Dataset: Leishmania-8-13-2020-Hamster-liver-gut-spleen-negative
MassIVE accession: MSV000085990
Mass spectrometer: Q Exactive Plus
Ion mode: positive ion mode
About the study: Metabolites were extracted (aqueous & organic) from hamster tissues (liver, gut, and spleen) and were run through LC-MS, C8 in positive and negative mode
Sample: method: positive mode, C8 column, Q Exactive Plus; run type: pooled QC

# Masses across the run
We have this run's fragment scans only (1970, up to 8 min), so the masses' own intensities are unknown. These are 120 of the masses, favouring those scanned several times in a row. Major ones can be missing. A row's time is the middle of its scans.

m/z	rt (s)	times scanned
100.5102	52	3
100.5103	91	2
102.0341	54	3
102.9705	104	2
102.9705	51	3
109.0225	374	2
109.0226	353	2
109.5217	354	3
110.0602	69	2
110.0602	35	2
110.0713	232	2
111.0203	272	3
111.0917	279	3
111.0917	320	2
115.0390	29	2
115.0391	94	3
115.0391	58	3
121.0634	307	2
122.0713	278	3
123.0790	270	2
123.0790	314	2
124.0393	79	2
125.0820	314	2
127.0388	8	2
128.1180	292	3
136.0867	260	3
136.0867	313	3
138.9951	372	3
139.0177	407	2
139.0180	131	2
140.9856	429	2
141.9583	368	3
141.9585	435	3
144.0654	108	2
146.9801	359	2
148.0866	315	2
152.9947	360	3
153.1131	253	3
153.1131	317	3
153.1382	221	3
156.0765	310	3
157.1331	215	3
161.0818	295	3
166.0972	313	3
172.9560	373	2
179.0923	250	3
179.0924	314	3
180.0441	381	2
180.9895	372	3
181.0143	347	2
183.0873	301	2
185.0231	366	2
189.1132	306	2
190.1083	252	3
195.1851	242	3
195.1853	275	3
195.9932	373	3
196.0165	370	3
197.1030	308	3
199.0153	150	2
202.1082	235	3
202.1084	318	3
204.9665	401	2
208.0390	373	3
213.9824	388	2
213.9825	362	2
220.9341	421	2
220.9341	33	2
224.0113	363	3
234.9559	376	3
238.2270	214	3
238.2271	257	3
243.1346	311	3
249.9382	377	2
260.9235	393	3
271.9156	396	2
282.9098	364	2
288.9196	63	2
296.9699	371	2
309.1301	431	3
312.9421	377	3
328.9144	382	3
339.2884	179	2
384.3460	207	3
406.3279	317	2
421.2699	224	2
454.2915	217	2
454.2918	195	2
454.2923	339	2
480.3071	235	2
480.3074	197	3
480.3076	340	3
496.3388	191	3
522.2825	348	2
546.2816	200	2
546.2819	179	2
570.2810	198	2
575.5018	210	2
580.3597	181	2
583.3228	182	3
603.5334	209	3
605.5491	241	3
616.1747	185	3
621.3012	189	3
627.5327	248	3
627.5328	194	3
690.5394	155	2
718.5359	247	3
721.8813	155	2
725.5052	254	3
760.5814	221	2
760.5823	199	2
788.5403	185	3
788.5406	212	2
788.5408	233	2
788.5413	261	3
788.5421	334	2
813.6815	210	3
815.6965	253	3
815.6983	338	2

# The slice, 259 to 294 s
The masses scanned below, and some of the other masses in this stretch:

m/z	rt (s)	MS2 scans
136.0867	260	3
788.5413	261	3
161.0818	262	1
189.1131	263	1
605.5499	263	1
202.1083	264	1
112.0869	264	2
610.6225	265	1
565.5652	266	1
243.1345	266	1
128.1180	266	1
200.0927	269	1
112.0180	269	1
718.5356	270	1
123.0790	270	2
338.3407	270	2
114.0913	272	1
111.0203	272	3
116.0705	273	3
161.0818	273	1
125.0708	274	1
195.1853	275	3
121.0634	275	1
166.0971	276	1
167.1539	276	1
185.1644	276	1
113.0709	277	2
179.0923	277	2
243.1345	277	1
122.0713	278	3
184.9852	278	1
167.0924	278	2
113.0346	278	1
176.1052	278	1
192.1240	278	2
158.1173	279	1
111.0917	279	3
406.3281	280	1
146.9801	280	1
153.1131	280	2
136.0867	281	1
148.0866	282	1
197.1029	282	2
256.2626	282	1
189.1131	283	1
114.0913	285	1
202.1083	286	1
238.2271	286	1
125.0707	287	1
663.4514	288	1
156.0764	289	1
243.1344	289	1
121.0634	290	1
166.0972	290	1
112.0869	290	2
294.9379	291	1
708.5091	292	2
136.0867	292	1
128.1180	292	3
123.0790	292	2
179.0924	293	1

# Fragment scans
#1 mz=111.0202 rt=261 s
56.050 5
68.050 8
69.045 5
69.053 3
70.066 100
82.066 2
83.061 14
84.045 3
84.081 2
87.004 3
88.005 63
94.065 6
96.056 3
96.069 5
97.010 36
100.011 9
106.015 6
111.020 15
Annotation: Not annotated.

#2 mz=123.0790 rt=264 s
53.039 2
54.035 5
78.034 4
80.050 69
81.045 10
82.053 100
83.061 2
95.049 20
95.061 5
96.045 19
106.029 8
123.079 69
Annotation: Fragments with one fitting formula: 95.061 C5H7N2+, 95.049 C6H7O+, 81.045 C4H5N2+, 80.050 C5H6N+.

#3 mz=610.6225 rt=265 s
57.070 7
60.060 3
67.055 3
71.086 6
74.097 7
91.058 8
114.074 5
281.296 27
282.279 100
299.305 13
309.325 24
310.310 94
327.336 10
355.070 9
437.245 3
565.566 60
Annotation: Neutral losses: C2H7N to 565.566. Fragments with one fitting formula: 74.097 C4H12N+, 71.086 C5H11+, 57.070 C4H9+.

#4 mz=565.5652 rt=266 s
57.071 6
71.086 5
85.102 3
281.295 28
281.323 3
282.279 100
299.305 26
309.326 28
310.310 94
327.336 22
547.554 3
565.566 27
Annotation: Ion formula C36H73N2O2+; adduct and structure open.

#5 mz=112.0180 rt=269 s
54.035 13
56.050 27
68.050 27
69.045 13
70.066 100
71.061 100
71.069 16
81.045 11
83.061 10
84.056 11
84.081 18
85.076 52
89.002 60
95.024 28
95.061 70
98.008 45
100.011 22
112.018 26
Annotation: Unassigned.

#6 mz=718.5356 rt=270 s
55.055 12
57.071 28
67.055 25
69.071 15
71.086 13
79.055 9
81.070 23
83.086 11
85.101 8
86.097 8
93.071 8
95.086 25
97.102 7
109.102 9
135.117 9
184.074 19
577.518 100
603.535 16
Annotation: Ion formula C39H77NO8P+; adduct and structure open. Estimated probability 1.00.
Annotated peaks:
55.055 C4H7+
57.071 C4H9+
67.055 C5H7+
69.071 C5H9+
71.086 C5H11+
79.055 C6H7+
81.070 C6H9+
83.086 C6H11+
85.101 C6H13+
86.097 C5H12N+
93.071 C7H9+
95.086 C7H11+
97.102 C7H13+
109.102 C8H13+
135.117 C10H15+
184.074 C5H15NO4P+

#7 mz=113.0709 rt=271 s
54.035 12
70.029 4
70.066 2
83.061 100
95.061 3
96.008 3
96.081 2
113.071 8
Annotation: C5H9N2O+; most likely C5H8N2O as [M+H]+. No structure assigned. Estimated probability 0.85.
Annotated peaks:
54.035 C3H4N+
70.029 C3H4NO+
83.061 C4H7N2+
113.071 C5H9N2O+ precursor

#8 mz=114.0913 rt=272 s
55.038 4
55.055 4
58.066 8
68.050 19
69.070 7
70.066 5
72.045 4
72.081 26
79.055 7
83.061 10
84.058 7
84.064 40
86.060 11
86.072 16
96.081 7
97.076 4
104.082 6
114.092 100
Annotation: Ion formula C6H12NO+; adduct and structure open. Estimated probability 1.00.
Annotated peaks:
55.055 C4H7+
58.066 C3H8N+
68.050 C4H6N+
69.070 C5H9+
70.066 C4H8N+
72.045 C3H6NO+
72.081 C4H10N+
79.055 C6H7+
86.060 C4H8NO+
96.081 C6H10N+
114.092 C6H12NO+ precursor

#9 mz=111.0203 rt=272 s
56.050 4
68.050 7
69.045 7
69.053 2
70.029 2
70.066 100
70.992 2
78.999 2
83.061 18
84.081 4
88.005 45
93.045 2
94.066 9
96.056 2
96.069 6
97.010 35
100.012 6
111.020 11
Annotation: Unassigned.

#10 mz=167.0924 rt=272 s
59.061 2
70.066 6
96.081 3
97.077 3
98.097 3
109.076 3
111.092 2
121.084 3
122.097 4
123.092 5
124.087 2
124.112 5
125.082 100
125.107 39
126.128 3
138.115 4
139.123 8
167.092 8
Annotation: Tentative composition C7H11N4O+. Estimated probability 0.72.
Candidates for C7H10N4O [M+H]+, with the chance of each:
CC(=O)Nc1nc(C)nc(C)n1 (in silico) 7%
CC(=O)Nc1nnc(C)c(C)n1 (in silico) 5%
other 88%
Annotated peaks:
70.066 C4H8N+
125.082 C5H9N4+
167.092 C7H11N4O+ precursor

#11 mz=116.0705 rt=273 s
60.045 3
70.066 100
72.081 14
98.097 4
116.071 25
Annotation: Likely Proline, O=C(O)C1CCCN1 (C5H9NO2, [M+H]+). Estimated probability 0.80.
Candidates for C5H9NO2 [M+H]+, with the chance of each:
Proline, O=C(O)C1CCCN1 80%
other 20%
Annotated peaks:
70.066 C4H8N+ pyrrolinium (proline/pyrrolidine immonium)
72.081 C4H10N+
116.071 C5H10NO2+ precursor

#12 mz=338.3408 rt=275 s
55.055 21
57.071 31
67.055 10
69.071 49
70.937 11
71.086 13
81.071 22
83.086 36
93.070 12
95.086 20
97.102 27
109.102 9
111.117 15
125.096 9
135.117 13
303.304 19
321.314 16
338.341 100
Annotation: C22H44NO+; most likely C22H43NO as [M+H]+. No structure assigned. Estimated probability 0.88. Class: Fatty Acyls.
Annotated peaks:
55.055 C4H7+
57.071 C4H9+
67.055 C5H7+
69.071 C5H9+
71.086 C5H11+
81.071 C6H9+
83.086 C6H11+
93.070 C7H9+
95.086 C7H11+
97.102 C7H13+
109.102 C8H13+
111.117 C8H15+
125.096 C8H13O+
135.117 C10H15+
303.304 C22H39+
338.341 C22H44NO+ precursor

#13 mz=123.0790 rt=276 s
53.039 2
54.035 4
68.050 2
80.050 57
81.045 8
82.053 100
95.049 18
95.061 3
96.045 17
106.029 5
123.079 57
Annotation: Fragments with one fitting formula: 95.049 C6H7O+, 81.045 C4H5N2+, 80.050 C5H6N+.

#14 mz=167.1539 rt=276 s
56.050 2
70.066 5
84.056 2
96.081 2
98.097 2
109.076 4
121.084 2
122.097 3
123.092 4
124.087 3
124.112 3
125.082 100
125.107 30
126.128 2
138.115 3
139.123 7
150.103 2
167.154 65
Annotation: Tentative composition C10H19N2+. Much of the strong signal is not assigned to this ion.

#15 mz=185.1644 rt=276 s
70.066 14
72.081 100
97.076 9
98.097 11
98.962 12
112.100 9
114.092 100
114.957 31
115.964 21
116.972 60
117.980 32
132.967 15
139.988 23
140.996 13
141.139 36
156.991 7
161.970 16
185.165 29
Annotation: Tentative composition C10H21N2O+. Estimated probability 0.71.
Annotated peaks:
70.066 C4H8N+
72.081 C4H10N+
97.076 C5H9N2+
98.097 C6H12N+
114.092 C6H12NO+
141.139 C8H17N2+
185.165 C10H21N2O+ precursor

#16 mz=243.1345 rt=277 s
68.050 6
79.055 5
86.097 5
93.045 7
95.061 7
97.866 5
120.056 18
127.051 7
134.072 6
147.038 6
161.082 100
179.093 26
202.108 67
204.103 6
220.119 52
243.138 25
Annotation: Fragments with one fitting formula: 127.051 C5H7N2O2+, 120.056 C6H6N3+, 95.061 C5H7N2+, 93.045 C5H5N2+, 86.097 C5H12N+, 68.050 C4H6N+.

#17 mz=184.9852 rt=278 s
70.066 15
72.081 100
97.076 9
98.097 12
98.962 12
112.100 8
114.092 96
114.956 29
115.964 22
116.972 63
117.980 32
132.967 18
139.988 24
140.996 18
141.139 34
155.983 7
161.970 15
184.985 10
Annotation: Neutral losses: CO2 to 140.996.

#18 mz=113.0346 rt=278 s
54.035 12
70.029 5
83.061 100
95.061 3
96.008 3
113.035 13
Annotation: C4H5N2O2+; most likely C4H4N2O2 as [M+H]+. No structure assigned. Much of the strong signal is not assigned to this ion.

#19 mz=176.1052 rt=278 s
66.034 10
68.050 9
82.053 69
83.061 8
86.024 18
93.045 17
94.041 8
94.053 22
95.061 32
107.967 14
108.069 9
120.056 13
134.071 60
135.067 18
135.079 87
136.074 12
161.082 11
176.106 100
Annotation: Fragments with one fitting formula: 135.067 C6H7N4+, 134.071 C7H8N3+, 120.056 C6H6N3+, 86.024 C3H4NO2+, 83.061 C4H7N2+, 68.050 C4H6N+, 66.034 C4H4N+.

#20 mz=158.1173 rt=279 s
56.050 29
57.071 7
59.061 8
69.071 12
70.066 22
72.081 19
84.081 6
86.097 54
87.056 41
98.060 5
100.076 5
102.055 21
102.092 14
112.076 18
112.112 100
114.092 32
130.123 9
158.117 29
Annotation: C8H16NO2+; most likely C8H15NO2 as [M+H]+. No structure assigned. Estimated probability 0.85.
Candidates for C8H15NO2 [M+H]+, with the chance of each:
2-(ethenylamino)-4-methylpentanoic acid, C=CNC(CC(C)C)C(=O)O 11%
2-methyl-4-(2-methylpropyl)-1,3-oxazolidin-5-one, CC(C)CC1NC(C)OC1=O 4%
other 85%
Annotated peaks:
56.050 C3H6N+
57.071 C4H9+
69.071 C5H9+
70.066 C4H8N+
72.081 C4H10N+
84.081 C5H10N+
86.097 C5H12N+
98.060 C5H8NO+
100.076 C5H10NO+
102.055 C4H8NO2+
102.092 C5H12NO+
112.076 C6H10NO+
112.112 C7H14N+
114.092 C6H12NO+
130.123 C7H16NO+
158.117 C8H16NO2+ precursor

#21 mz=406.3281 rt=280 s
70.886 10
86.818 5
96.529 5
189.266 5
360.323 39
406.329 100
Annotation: Ion formula C23H45NNaO3+; adduct and structure open. Another ion of the same compound would help confirm this. Estimated probability 0.95.
Annotated peaks:
360.323 C22H43NNaO+
406.329 C23H45NNaO3+ precursor

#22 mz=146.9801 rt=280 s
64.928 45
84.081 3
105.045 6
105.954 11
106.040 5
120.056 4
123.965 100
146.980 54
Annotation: Probably not a sample metabolite as such: magnesium adduct ion, MgC2H4N2O2Cl+. Estimated probability 0.69.

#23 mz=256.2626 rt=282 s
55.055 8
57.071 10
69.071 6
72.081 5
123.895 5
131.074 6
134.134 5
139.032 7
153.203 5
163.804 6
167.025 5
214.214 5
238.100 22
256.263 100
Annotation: Tentative composition C16H34NO+.

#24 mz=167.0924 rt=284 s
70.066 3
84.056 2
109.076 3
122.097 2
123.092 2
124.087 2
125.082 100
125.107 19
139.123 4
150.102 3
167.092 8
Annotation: C7H11N4O+; most likely C7H10N4O as [M+H]+. No structure assigned. Estimated probability 0.70.
Candidates for C7H10N4O [M+H]+, with the chance of each:
CC(=O)Nc1nc(C)nc(C)n1 (in silico) 7%
CC(=O)Nc1nnc(C)c(C)n1 (in silico) 5%
other 88%
Annotated peaks:
125.082 C5H9N4+
167.092 C7H11N4O+ precursor

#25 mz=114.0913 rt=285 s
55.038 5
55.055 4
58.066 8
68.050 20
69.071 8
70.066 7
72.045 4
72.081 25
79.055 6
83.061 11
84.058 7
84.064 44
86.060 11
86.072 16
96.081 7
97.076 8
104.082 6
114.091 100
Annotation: Ion formula C6H12NO+; adduct and structure open. Estimated probability 1.00.
Annotated peaks:
55.055 C4H7+
58.066 C3H8N+
68.050 C4H6N+
69.071 C5H9+
70.066 C4H8N+
72.045 C3H6NO+
72.081 C4H10N+
79.055 C6H7+
86.060 C4H8NO+
96.081 C6H10N+
114.091 C6H12NO+ precursor

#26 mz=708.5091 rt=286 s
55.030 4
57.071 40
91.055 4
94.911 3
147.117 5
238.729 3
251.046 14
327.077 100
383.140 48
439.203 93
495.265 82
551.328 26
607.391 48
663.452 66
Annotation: Fragments with one fitting formula: 147.117 C11H15+, 57.071 C4H9+.

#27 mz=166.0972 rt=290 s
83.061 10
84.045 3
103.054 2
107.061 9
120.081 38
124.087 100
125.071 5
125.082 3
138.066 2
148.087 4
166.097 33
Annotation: C8H12N3O+; most likely C8H11N3O as [M+H]+. No structure assigned. Estimated probability 0.83.
Candidates for C8H11N3O [M+H]+, with the chance of each:
N-(4,6-dimethylpyrimidin-2-yl)acetamide, CC(=O)Nc1nc(C)cc(C)n1 10%
other 90%
Annotated peaks:
83.061 C4H7N2+
107.061 C6H7N2+
124.087 C6H10N3+
125.071 C6H9N2O+
166.097 C8H12N3O+ precursor

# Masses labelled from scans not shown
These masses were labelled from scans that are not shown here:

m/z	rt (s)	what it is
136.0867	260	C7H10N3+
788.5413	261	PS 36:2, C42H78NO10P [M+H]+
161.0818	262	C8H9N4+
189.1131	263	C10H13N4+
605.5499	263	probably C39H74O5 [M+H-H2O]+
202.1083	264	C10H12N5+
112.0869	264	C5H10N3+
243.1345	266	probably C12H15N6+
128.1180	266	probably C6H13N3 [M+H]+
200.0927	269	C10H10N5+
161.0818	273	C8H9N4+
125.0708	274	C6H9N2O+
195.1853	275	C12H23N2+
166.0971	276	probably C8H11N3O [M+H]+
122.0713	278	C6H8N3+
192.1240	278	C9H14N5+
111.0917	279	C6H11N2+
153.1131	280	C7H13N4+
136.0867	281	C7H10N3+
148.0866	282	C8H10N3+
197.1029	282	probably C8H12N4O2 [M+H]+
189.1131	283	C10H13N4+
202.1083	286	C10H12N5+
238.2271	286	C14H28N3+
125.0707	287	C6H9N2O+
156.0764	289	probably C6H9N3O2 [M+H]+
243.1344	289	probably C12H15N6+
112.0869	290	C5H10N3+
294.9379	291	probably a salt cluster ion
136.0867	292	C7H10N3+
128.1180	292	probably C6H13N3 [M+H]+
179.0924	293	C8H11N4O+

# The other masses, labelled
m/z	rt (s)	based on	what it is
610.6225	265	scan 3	not assigned
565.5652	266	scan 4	probably C36H73N2O2+
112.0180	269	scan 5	not assigned
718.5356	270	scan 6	C39H77NO8P+
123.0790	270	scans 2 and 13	not assigned
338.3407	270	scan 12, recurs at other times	probably C22H43NO [M+H]+ (perhaps background, or a peak's tail)
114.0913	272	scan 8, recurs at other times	C6H12NO+ (perhaps background, or a peak's tail)
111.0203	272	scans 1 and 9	not assigned
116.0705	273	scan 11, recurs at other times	likely Proline, C5H9NO2 [M+H]+ (perhaps background, or a peak's tail)
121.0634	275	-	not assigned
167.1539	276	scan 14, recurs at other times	tentatively C10H19N2+ (the spectrum may be mixed) (perhaps background, or a peak's tail)
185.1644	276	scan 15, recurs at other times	tentatively C10H21N2O+ (perhaps background, or a peak's tail)
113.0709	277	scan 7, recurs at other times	probably C5H8N2O [M+H]+ (perhaps background, or a peak's tail)
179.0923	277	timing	probably [M+H-H2O]+ of the molecule that gives 197.1029 (C8H12N4O2)
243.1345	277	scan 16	not assigned
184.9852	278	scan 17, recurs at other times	not assigned (perhaps background, or a peak's tail)
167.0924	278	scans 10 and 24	probably C7H10N4O [M+H]+
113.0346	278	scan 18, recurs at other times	probably C4H4N2O2 [M+H]+ (the spectrum may be mixed) (perhaps background, or a peak's tail)
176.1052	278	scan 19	not assigned
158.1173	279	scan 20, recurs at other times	probably C8H15NO2 [M+H]+ (perhaps background, or a peak's tail)
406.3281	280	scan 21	probably C23H45NNaO3+
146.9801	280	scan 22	probably a magnesium adduct ion
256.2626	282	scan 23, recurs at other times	tentatively C16H34NO+ (perhaps background, or a peak's tail)
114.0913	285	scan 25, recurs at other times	C6H12NO+ (perhaps background, or a peak's tail)
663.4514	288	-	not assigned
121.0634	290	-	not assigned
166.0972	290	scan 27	probably C8H11N3O [M+H]+
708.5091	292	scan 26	not assigned
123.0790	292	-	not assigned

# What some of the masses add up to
- At 282 s, 2 masses probably come from one molecule, C8H12N4O2: 197.1029 [M+H]+ and 179.0923 [M+H-H2O]+.